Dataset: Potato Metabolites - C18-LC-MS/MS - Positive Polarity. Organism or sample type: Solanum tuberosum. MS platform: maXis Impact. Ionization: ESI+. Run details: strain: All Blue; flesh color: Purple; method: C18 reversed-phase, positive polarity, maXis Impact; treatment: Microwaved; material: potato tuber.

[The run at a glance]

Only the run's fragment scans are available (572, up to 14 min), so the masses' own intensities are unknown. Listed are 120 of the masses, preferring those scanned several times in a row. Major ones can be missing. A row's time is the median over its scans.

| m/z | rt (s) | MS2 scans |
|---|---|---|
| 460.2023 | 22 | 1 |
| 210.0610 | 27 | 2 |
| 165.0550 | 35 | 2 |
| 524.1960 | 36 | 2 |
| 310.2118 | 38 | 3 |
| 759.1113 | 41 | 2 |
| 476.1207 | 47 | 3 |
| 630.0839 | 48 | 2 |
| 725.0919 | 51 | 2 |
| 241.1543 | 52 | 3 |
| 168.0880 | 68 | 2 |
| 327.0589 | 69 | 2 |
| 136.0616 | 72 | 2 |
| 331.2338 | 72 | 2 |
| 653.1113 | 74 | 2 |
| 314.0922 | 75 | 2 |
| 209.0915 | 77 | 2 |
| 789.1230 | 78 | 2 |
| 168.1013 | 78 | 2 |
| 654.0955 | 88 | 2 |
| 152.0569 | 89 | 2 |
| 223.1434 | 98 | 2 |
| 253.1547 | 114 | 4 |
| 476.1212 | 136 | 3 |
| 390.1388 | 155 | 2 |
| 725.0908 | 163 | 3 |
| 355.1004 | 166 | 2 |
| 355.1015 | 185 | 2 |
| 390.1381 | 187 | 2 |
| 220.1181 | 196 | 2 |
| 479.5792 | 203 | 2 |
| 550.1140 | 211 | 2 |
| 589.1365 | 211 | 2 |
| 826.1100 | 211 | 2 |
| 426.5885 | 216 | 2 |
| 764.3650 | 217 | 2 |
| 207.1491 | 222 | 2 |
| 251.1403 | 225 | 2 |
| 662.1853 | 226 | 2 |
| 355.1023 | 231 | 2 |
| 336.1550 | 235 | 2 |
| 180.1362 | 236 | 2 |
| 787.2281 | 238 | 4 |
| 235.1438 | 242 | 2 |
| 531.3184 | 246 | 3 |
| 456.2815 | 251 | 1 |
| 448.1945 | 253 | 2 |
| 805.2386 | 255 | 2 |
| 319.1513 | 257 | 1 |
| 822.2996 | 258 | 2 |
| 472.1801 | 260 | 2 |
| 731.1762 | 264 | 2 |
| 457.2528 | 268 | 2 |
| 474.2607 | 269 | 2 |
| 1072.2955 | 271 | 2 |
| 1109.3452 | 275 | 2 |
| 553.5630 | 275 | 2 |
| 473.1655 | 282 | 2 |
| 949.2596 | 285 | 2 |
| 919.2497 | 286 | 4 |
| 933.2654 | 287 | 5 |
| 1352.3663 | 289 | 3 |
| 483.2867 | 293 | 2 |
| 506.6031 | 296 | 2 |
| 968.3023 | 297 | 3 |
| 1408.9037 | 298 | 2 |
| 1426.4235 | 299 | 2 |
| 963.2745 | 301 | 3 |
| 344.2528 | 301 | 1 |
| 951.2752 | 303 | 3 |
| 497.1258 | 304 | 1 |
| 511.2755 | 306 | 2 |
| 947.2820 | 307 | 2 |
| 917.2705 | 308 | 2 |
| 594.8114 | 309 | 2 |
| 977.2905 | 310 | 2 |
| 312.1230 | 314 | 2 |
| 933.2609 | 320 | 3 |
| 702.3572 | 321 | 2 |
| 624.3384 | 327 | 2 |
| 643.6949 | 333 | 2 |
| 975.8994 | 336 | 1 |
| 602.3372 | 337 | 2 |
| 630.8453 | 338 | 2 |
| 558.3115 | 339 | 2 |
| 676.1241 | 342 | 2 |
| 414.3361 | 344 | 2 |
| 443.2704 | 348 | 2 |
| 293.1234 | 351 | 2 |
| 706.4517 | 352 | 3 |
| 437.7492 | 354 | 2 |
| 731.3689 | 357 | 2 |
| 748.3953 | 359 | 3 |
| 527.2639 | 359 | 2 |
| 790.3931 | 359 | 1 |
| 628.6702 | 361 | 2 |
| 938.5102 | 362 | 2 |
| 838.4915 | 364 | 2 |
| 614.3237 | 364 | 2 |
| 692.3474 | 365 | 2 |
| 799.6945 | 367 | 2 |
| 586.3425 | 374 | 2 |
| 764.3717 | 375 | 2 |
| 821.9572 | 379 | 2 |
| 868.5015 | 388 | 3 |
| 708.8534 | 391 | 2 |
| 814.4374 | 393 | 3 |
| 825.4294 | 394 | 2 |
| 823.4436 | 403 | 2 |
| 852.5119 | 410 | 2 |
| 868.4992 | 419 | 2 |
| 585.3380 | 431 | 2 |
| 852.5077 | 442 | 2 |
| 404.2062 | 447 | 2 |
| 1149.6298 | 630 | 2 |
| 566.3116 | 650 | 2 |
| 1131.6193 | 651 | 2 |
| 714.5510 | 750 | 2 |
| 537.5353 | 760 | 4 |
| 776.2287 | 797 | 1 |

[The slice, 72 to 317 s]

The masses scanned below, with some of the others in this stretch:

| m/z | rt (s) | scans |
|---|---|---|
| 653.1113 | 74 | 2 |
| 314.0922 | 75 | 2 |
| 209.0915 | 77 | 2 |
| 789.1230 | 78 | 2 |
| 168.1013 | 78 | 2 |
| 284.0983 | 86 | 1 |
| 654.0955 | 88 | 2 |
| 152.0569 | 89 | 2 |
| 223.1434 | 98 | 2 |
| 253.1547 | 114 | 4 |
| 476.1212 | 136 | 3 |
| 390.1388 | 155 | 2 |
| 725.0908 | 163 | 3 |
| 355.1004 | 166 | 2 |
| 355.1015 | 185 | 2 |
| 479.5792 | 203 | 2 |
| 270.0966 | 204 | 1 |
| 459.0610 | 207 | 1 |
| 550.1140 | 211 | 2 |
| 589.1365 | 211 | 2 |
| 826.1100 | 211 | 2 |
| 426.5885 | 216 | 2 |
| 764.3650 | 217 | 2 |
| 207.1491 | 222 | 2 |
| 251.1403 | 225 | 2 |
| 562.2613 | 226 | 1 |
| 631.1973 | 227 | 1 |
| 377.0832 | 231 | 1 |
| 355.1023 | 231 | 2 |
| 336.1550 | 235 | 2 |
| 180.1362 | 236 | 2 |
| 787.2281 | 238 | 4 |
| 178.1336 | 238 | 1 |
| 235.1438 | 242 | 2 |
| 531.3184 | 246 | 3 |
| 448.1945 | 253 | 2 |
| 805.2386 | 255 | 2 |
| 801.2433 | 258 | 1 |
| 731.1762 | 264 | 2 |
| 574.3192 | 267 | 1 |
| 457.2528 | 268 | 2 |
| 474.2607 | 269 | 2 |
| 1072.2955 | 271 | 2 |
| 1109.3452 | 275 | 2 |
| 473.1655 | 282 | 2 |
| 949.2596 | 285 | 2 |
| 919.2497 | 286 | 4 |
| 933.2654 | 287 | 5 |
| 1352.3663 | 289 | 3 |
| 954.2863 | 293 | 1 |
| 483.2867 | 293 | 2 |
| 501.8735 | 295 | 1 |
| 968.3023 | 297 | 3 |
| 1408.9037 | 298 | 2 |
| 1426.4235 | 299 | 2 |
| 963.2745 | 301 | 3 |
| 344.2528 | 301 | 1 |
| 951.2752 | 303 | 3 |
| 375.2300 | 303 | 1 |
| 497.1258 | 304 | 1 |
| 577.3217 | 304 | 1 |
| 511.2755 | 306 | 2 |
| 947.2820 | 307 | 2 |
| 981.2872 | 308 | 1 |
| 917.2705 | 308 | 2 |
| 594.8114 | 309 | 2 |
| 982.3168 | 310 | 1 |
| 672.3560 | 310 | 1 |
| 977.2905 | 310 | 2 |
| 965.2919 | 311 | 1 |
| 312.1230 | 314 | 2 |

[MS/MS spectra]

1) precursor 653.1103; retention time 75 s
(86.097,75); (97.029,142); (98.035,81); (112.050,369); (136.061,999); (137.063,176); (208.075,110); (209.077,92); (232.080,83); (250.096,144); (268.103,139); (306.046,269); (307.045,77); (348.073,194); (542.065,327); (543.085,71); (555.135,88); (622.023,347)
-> Likely formula C19H26N8O14P2 ([M+H]+, ion C19H27N8O14P2+). Estimated probability 0.97.
Chance of each structure for C19H26N8O14P2 [M+H]+:
Nc1ccn(C2OC(COP(=O)(O)OC3C(CO)OC(n4cnc5c(N)ncnc54)C3O)C(OP(=O)(O)O)C2O)c(=O)n1 0.44
Nc1ccn(C2OC(COP(=O)(O)OC3C(COP(=O)(O)O)OC(n4cnc5c(N)ncnc54)C3O)C(O)C2O)c(=O)n1 0.05
Nc1ccn(C2OC(COP(=O)(O)O)C(OP(=O)(O)OCC3OC(n4cnc5c(N)ncnc54)C(O)C3O)C2O)c(=O)n1 (in silico) 0.04
other 0.47
Peak formulas, by exact mass:
86.097 C5H12N+
97.029 C5H5O2+
112.050 C4H6N3O+
555.135 C19H24N8O10P+ loss of H3PO4

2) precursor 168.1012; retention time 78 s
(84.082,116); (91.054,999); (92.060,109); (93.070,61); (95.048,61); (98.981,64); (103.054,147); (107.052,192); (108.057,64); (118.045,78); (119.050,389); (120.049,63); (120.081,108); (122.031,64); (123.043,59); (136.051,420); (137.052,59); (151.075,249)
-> [M+H]+ of C9H13NO2. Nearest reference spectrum 3-methoxytyramine, COc1cc(CCN)ccc1O; the fit is partial, so an isomer is as likely. Compound class: Phenols.
Peak formulas, by exact mass:
91.054 C7H7+ loss of C2H7NO2
95.048 C6H7O+ loss of C3H7NO
103.054 C8H7+
119.050 C8H7O+
151.075 C9H11O2+ loss of NH3

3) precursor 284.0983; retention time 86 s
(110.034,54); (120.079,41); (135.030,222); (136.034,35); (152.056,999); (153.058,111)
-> Likely formula C10H13N5O5 ([M+H]+, ion C10H14N5O5+). Estimated probability 0.95. Likely class: Purine nucleosides.
Chance of each structure for C10H13N5O5 [M+H]+:
Guanosine, Nc1nc2c(ncn2C2OC(CO)C(O)C2O)c(=O)[nH]1 0.41
other 0.59
Peak formulas, by exact mass:
110.034 C4H4N3O+ loss of C6H10N2O4
152.056 C5H6N5O+ loss of C5H8O4

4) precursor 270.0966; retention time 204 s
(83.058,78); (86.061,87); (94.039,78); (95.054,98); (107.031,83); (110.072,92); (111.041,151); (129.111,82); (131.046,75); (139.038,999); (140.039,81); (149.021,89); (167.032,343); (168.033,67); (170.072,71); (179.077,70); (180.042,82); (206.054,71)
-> Ion formula probably C12H16NO6+. Estimated probability 0.55.
Peak formulas, by exact mass:
86.061 C4H8NO+ loss of C8H8O5
139.038 C7H7O3+ loss of C5H9NO3
167.032 C8H7O4+ loss of C4H9NO2

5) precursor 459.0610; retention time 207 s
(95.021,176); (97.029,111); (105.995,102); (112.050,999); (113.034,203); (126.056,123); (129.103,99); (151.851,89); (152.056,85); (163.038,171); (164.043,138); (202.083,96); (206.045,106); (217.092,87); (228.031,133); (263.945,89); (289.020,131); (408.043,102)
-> Ranked ion formulas (unconfirmed): C19H15N4O8S+, score 0.08. Low-mass fragments fit 126.056 C6H8NO2+.

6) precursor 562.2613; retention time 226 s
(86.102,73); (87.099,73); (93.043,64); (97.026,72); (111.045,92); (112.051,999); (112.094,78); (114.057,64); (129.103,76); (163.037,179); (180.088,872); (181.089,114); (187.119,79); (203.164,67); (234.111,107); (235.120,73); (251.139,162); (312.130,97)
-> Low-mass fragments fit 129.103 C6H13N2O+, 114.057 C5H8NO2+.

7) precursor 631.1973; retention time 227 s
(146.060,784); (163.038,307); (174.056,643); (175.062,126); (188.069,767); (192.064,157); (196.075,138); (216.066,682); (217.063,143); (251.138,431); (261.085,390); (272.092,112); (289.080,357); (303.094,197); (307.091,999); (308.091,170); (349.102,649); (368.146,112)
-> Likely formula C26H34N2O16 ([M+H]+, ion C26H35N2O16+). Estimated probability 0.94.
Chance of each structure for C26H34N2O16 [M+H]+:
O=C(O)CC(NC(=O)CC1C(=O)N(C2OC(CO)C(OC3OC(CO)C(O)C(O)C3O)C(O)C2O)c2ccccc21)C(=O)O 0.10
O=C(O)CC(NC(=O)Cc1cn(C2OC(CO)C(O)C(O)C2OC2OC(CO)C(O)C(O)C2O)c2cccc(O)c12)C(=O)O (in silico) 0.03
other 0.87
Peak formulas, by exact mass:
146.060 C9H8NO+
163.038 C9H7O3+
174.056 C10H8NO2+
188.069 C11H10NO2+
192.064 C10H10NO3+
196.075 C13H10NO+
216.066 C12H10NO3+
217.063 C16H9O+
251.138 C13H19N2O3+
261.085 C13H13N2O4+
272.092 C15H14NO4+
289.080 C14H13N2O5+
307.091 C14H15N2O6+
349.102 C16H17N2O7+

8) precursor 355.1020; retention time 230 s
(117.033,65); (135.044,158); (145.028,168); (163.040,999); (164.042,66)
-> Level 2: Chlorogenic Acid | C16H18O9 | [M+H]+ | O=C(C=Cc1ccc(O)c(O)c1)OC1CC(O)(C(=O)O)CC(O)C1O Alternative with the same formula: Cryptochlorogenic acid (O=C(C=Cc1ccc(O)c(O)c1)OC1C(O)CC(O)(C(=O)O)CC1O). Compound class: Organic oxygen compounds / Organooxygen compounds.
Peak formulas, by exact mass:
117.033 C8H5O+
135.044 C8H7O2+
145.028 C9H5O2+
163.040 C9H7O3+ loss of C7H12O6

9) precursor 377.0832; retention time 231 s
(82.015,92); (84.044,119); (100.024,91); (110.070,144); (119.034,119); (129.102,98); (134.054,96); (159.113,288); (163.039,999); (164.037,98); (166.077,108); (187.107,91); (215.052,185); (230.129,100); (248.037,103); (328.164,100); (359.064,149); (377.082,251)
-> Elutes with scan 8, and the two masses fit one molecule, C16H18O9, as [M+H]+ there and [M+Na]+ here. So this ion is probably C16H18NaO9+.
Peak formulas, by exact mass:
119.034 C4H7O4+
163.039 C9H7O3+
215.052 C7H12NaO6+ loss of C9H6O3
377.082 precursor

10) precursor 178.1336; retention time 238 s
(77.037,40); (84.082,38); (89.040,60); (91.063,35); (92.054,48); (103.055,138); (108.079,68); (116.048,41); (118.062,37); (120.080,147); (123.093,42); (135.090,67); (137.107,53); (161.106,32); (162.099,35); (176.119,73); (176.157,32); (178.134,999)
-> Ion formula probably C10H16N3+. Estimated probability 0.84. Likely class: Benzene and substituted derivatives.
Peak formulas, by exact mass:
84.082 C5H10N+ loss of C5H6N2
89.040 C7H5+ loss of C3H11N3
103.055 C8H7+ loss of C2H9N3
108.079 C7H10N+ loss of C3H6N2
120.080 C8H10N+ loss of C2H6N2
123.093 C7H11N2+ loss of C3H5N
135.090 C8H11N2+ loss of C2H5N
137.107 C8H13N2+ loss of C2H3N
161.106 C10H13N2+ loss of NH3
178.134 precursor

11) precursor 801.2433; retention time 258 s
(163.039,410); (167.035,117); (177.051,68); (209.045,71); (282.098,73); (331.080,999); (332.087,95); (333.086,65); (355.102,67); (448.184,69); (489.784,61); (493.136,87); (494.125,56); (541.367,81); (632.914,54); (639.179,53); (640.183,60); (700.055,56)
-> Likely formula C35H44O21 ([M+H]+, ion C35H45O21+). Estimated probability 0.83.
Peak formulas, by exact mass:
163.039 C9H7O3+
167.035 C8H7O4+
209.045 C10H9O5+
331.080 C17H15O7+
355.102 C16H19O9+
639.179 C25H35O19+ loss of C10H10O2

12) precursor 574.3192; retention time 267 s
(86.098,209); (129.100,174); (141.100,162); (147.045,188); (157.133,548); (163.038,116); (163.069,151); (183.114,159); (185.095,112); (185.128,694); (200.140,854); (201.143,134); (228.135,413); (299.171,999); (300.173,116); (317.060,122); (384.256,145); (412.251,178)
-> Likely formula C24H43N7O9 ([M+H]+, ion C24H44N7O9+). Estimated probability 0.94.
Peak formulas, by exact mass:
86.098 C5H12N+
147.045 C9H7O2+
157.133 C8H17N2O+
183.114 C9H15N2O2+
185.128 C9H17N2O2+
200.140 C9H18N3O2+
228.135 C10H18N3O3+
317.060 C11H13N2O9+

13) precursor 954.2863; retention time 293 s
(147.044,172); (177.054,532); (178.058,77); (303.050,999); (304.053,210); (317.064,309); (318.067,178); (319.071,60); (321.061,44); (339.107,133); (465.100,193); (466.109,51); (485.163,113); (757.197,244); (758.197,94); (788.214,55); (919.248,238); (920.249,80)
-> Ion formula probably C42H52NO24+. Estimated probability 0.53.
Peak formulas, by exact mass:
147.044 C9H7O2+
177.054 C10H9O3+
303.050 C15H11O7+
317.064 C16H13O7+
318.067 C8H16NO12+
321.061 C15H13O8+
339.107 C16H19O8+
919.248 C42H47O23+ loss of H2O + NH3

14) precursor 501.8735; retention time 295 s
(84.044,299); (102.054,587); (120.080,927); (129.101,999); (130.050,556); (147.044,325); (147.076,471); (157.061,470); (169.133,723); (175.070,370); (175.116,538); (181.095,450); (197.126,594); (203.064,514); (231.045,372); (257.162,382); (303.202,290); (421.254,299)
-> Low-mass fragments fit 102.054 C4H8NO2+.

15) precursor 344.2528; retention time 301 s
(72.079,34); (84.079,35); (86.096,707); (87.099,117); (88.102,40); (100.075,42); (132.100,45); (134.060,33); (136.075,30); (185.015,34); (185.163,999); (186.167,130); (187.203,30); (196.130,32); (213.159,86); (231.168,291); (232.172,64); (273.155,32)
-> Likely formula C17H33N3O4 ([M+H]+, ion C17H34N3O4+). Estimated probability 0.96. Likely class: Polypeptides.
Peak formulas, by exact mass:
86.096 C5H12N+
100.075 C5H10NO+
132.100 C6H14NO2+
185.163 C10H21N2O+ loss of C7H13NO3
213.159 C11H21N2O2+ loss of C6H13NO2
231.168 C11H23N2O3+ loss of C6H11NO

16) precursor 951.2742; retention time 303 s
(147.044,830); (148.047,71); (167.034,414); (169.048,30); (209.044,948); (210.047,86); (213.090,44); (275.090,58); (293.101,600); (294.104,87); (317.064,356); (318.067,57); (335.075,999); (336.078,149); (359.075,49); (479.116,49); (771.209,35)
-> Likely formula C43H50O24 ([M+H]+, ion C43H51O24+). Estimated probability 0.81. Likely class: Flavonoids.
Peak formulas, by exact mass:
147.044 C9H7O2+
167.034 C8H7O4+
209.044 C10H9O5+
213.090 C14H13O2+
275.090 C15H15O5+
293.101 C15H17O6+
317.064 C16H13O7+
335.075 C16H15O8+
359.075 C18H15O8+

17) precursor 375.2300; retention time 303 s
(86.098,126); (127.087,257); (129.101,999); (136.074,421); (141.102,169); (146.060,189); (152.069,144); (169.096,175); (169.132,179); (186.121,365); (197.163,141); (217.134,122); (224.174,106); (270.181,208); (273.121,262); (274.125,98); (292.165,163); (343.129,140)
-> Unknown.

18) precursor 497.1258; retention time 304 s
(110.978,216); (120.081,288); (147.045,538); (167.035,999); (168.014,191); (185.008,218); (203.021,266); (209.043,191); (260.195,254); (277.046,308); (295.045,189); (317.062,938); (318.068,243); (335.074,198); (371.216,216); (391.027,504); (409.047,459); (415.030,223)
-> Neutral losses: C6H10O5 to 335.074, C6H12O6 to 317.062. Low-mass fragments fit 120.081 C8H10N+. Often a marker: 120.081 (phenylalanine immonium); isomers are possible.

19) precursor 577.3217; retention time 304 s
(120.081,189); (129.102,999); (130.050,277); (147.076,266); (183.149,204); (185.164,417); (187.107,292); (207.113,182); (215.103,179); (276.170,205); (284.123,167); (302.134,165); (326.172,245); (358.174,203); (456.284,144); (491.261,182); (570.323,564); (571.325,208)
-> Not annotated.

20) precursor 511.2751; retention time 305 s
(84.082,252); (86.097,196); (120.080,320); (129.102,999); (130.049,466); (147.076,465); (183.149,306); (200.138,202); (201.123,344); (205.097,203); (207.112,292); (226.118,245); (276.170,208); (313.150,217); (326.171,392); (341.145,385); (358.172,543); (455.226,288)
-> Low-mass fragments fit 86.097 C5H12N+, 84.082 C5H10N+. Often a marker: 86.097 (leucine or isoleucine immonium), 84.082 (lysine or pipecolate immonium); isomers are possible.

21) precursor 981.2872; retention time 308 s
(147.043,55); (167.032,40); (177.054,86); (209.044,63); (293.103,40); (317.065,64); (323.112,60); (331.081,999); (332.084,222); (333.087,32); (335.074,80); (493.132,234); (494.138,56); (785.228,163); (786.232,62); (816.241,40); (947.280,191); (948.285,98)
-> Ion formula probably C44H53O25+. Estimated probability 0.63.
Peak formulas, by exact mass:
147.043 C9H7O2+
177.054 C10H9O3+
209.044 C10H9O5+
293.103 C15H17O6+
317.065 C16H13O7+
323.112 C16H19O7+
331.081 C17H15O7+
335.074 C16H15O8+

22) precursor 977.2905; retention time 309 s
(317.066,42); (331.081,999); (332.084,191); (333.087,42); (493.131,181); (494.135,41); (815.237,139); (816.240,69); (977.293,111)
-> [M]+ of C45H53O24; a weak lead is COc1cc(C=CC(=O)OC2C(C)OC(OCC3OC(Oc4cc5c(OC6OC(CO)C(O)C(O)C6O)cc(O)cc5[o+]c4-c4cc(OC)c(O)c(OC)c4)C(O)C(O)C3O)C(O)C2O)ccc1O or something close to it. Estimated probability 0.52. Likely class: Flavonoids.
Peak formulas, by exact mass:
317.066 C16H13O7+
331.081 C17H15O7+
815.237 C39H43O19+ loss of C6H10O5
977.293 precursor

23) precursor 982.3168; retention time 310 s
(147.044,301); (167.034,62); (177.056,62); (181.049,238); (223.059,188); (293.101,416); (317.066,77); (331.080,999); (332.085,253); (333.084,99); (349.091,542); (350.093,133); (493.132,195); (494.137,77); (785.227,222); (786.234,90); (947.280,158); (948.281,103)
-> Ion formula probably C44H56NO24+. This ion alone may not settle the call. Estimated probability 0.89.
Peak formulas, by exact mass:
147.044 C9H7O2+
167.034 C8H7O4+
177.056 C10H9O3+
181.049 C9H9O4+
223.059 C11H11O5+
293.101 C15H17O6+
317.066 C16H13O7+
331.080 C17H15O7+
349.091 C17H17O8+
947.280 C44H51O23+ loss of H2O + NH3
948.281 C43H50NO23+

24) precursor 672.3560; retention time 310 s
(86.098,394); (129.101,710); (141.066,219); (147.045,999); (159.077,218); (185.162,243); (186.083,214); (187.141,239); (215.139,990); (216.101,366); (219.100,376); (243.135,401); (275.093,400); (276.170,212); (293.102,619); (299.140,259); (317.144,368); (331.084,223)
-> Low-mass fragments fit 86.098 C5H12N+. Often a marker: 86.098 (leucine or isoleucine immonium); isomers are possible.

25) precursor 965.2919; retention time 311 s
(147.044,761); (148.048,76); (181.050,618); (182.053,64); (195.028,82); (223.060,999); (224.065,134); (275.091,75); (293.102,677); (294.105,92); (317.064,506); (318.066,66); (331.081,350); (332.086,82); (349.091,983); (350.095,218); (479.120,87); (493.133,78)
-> Likely formula C44H52O24 ([M+H]+, ion C44H53O24+). Estimated probability 0.87.
Peak formulas, by exact mass:
147.044 C9H7O2+
181.050 C9H9O4+
195.028 C9H7O5+
223.060 C11H11O5+
275.091 C15H15O5+
293.102 C15H17O6+
317.064 C16H13O7+
331.081 C17H15O7+
349.091 C17H17O8+
493.133 C23H25O12+

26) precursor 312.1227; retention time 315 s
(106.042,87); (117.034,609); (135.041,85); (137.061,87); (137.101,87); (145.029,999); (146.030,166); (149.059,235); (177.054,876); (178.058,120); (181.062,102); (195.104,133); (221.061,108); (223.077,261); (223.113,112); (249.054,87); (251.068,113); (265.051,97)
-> Likely formula C18H17NO4 ([M+H]+, ion C18H18NO4+). Estimated probability 0.82.
Chance of each structure:
N-trans-Feruloyloctopamine, COc1cc(C=CC(=O)NCC(O)c2ccc(O)cc2)ccc1O as [M+H-H2O]+ 0.09
Feruloyl dehydrotyramine, COc1cc(C=CC(=O)N=CCc2ccc(O)cc2)ccc1O as [M+H]+ 0.09
other 0.82
Peak formulas, by exact mass:
117.034 C8H5O+ loss of C10H13NO3
137.061 C8H9O2+ loss of C10H9NO2
145.029 C9H5O2+ loss of C9H13NO2
149.059 C9H9O2+ loss of C9H9NO2
177.054 C10H9O3+ loss of C8H9NO
221.061 C15H9O2+ loss of C3H9NO2
223.077 C15H11O2+ loss of C3H7NO2
223.113 C16H15O+ loss of C2H3NO3
249.054 C16H9O3+
251.068 C16H11O3+ loss of C2H7NO

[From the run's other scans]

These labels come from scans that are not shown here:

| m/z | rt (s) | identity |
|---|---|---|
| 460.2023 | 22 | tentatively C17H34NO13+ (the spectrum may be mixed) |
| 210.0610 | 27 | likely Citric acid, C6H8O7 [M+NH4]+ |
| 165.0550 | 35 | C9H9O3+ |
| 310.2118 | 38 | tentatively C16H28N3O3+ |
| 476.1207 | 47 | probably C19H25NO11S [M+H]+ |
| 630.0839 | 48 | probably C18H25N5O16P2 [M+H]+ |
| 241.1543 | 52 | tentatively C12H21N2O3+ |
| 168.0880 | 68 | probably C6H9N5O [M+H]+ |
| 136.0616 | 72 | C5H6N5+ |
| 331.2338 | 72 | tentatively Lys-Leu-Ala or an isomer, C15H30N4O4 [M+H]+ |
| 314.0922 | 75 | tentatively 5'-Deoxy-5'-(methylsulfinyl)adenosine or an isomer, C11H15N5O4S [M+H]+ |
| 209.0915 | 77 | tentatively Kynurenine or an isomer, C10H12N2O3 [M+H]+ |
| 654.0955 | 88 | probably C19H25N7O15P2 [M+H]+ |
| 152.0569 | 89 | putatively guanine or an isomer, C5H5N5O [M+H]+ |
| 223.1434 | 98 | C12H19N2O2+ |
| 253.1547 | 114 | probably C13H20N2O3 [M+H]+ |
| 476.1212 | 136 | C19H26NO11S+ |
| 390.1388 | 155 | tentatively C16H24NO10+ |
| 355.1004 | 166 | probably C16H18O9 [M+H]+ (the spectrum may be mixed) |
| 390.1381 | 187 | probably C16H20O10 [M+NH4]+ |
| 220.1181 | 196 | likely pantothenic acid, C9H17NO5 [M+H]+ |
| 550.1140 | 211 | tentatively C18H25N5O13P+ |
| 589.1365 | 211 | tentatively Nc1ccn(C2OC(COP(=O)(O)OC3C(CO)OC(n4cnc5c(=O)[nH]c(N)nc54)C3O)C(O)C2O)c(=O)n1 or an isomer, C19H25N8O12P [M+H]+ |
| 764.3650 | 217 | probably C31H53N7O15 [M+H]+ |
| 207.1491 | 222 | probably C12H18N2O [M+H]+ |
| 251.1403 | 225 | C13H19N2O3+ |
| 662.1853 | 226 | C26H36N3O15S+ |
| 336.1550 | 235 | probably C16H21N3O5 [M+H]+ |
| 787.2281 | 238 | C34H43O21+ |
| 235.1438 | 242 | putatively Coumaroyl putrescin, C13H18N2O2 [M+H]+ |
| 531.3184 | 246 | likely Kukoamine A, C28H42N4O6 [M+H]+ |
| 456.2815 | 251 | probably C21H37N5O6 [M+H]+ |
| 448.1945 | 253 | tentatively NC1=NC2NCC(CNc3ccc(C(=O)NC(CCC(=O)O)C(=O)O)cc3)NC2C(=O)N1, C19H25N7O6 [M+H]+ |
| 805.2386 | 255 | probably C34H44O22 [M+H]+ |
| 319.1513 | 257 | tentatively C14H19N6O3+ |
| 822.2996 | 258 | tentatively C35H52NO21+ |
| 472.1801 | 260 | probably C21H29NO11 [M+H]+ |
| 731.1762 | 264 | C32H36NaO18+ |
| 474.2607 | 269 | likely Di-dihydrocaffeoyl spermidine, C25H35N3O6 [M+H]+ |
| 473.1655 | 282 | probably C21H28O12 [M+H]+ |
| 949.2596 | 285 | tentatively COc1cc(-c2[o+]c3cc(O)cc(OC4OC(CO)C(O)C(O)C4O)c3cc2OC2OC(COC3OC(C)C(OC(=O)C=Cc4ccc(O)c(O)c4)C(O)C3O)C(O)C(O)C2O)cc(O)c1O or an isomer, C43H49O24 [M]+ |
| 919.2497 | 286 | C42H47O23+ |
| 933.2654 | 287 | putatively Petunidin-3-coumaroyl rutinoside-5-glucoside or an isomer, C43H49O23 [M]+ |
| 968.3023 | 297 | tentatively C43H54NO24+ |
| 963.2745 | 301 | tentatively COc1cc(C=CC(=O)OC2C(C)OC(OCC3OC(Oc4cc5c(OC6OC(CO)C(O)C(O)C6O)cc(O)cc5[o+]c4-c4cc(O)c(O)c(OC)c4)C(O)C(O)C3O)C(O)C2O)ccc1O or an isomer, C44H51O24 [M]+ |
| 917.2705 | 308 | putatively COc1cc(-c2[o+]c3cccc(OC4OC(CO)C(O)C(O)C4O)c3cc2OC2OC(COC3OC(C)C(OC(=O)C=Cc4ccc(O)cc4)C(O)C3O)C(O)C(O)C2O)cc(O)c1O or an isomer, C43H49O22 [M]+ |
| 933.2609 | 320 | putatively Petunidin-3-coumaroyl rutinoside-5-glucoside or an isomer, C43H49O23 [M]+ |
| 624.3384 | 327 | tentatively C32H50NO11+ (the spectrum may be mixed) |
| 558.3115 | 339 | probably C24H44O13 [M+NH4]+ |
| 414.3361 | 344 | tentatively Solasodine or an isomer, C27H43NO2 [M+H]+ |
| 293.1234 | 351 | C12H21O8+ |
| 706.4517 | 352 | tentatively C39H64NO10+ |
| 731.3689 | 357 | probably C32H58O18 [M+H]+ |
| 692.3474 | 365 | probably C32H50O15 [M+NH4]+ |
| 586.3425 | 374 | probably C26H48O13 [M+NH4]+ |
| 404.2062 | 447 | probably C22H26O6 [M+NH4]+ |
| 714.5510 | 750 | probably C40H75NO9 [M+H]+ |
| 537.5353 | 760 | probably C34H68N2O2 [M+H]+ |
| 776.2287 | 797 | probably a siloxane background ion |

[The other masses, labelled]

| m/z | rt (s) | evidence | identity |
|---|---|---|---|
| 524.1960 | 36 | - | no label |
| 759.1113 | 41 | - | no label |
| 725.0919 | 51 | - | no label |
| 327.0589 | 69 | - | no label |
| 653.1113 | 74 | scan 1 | probably C19H26N8O14P2 [M+H]+ |
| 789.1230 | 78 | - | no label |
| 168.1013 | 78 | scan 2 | tentatively 3-methoxytyramine or an isomer, C9H13NO2 [M+H]+ |
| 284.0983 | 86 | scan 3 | probably C10H13N5O5 [M+H]+ |
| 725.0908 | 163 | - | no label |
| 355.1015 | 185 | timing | probably [M+H-H2O]+ of the molecule that gives 390.1381 (C16H20O10) |
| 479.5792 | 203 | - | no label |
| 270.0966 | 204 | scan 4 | tentatively C12H16NO6+ |
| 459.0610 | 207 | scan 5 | no label |
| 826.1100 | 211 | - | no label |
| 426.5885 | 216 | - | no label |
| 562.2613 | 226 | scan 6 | no label |
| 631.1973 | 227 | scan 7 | probably C26H34N2O16 [M+H]+ |
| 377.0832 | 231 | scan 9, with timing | probably [M+Na]+ of the molecule that gives 355.1023 (putatively Chlorogenic Acid or an isomer) |
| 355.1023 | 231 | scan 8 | putatively Chlorogenic Acid or an isomer, C16H18O9 [M+H]+ |
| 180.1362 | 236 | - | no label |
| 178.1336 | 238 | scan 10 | tentatively C10H16N3+ |
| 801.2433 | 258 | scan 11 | probably C35H44O21 [M+H]+ |
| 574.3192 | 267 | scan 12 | probably C24H43N7O9 [M+H]+ |
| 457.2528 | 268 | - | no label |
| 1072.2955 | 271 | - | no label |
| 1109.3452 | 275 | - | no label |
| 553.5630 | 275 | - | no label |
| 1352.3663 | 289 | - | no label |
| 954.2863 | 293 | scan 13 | tentatively C42H52NO24+ |
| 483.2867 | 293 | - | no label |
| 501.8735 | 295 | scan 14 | no label |
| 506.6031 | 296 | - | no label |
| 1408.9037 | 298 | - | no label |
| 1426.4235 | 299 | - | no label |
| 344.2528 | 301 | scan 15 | probably C17H33N3O4 [M+H]+ |
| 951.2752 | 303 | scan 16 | probably C43H50O24 [M+H]+ |
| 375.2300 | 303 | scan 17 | no label |
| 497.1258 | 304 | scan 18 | no label |
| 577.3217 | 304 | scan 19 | no label |
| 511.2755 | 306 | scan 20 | no label |
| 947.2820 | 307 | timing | probably [M+H-H2O]+ of the molecule that gives 965.2919 (C44H52O24) |
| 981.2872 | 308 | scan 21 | tentatively C44H53O25+ |
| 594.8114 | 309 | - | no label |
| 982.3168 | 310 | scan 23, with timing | probably [M+NH4]+ of the molecule that gives 965.2919 (C44H52O24) |
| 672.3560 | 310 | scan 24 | no label |
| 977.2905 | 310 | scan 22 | tentatively COc1cc(C=CC(=O)OC2C(C)OC(OCC3OC(Oc4cc5c(OC6OC(CO)C(O)C(O)C6O)cc(O)cc5[o+]c4-c4cc(OC)c(O)c(OC)c4)C(O)C(O)C3O)C(O)C2O)ccc1O or an isomer, C45H53O24 [M]+ |
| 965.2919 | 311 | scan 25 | probably C44H52O24 [M+H]+ |
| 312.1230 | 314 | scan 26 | probably C18H17NO4 [M+H]+ |
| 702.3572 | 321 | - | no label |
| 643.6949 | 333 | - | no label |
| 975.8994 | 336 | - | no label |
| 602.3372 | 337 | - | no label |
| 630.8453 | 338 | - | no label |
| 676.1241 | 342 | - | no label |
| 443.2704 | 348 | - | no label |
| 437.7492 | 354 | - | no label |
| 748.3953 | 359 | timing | probably [M+NH4]+ of the molecule that gives 731.3689 (C32H58O18) |
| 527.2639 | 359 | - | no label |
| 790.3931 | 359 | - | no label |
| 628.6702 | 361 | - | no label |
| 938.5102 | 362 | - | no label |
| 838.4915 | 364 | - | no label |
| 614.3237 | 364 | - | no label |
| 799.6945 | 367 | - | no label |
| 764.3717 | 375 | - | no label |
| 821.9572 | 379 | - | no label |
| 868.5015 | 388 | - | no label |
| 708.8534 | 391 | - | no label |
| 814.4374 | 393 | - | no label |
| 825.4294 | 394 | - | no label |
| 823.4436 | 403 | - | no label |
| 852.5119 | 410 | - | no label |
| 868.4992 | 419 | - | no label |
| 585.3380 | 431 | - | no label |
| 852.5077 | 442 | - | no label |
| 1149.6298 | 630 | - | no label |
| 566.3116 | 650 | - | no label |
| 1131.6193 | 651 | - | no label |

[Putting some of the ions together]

- At 187 s, 2 masses probably come from one molecule, C16H20O10: 390.1381 [M+NH4]+ and 355.1015 [M+H-H2O]+.
- At 231 s, 2 masses probably come from one molecule, putatively Chlorogenic Acid or an isomer (C16H18O9): 355.1023 [M+H]+ and 377.0832 [M+Na]+.
- At 311 s, 3 masses probably come from one molecule, C44H52O24: 965.2919 [M+H]+, 982.3168 [M+NH4]+ and 947.2820 [M+H-H2O]+.
- At 357 s, 2 masses probably come from one molecule, C32H58O18: 731.3689 [M+H]+ and 748.3953 [M+NH4]+.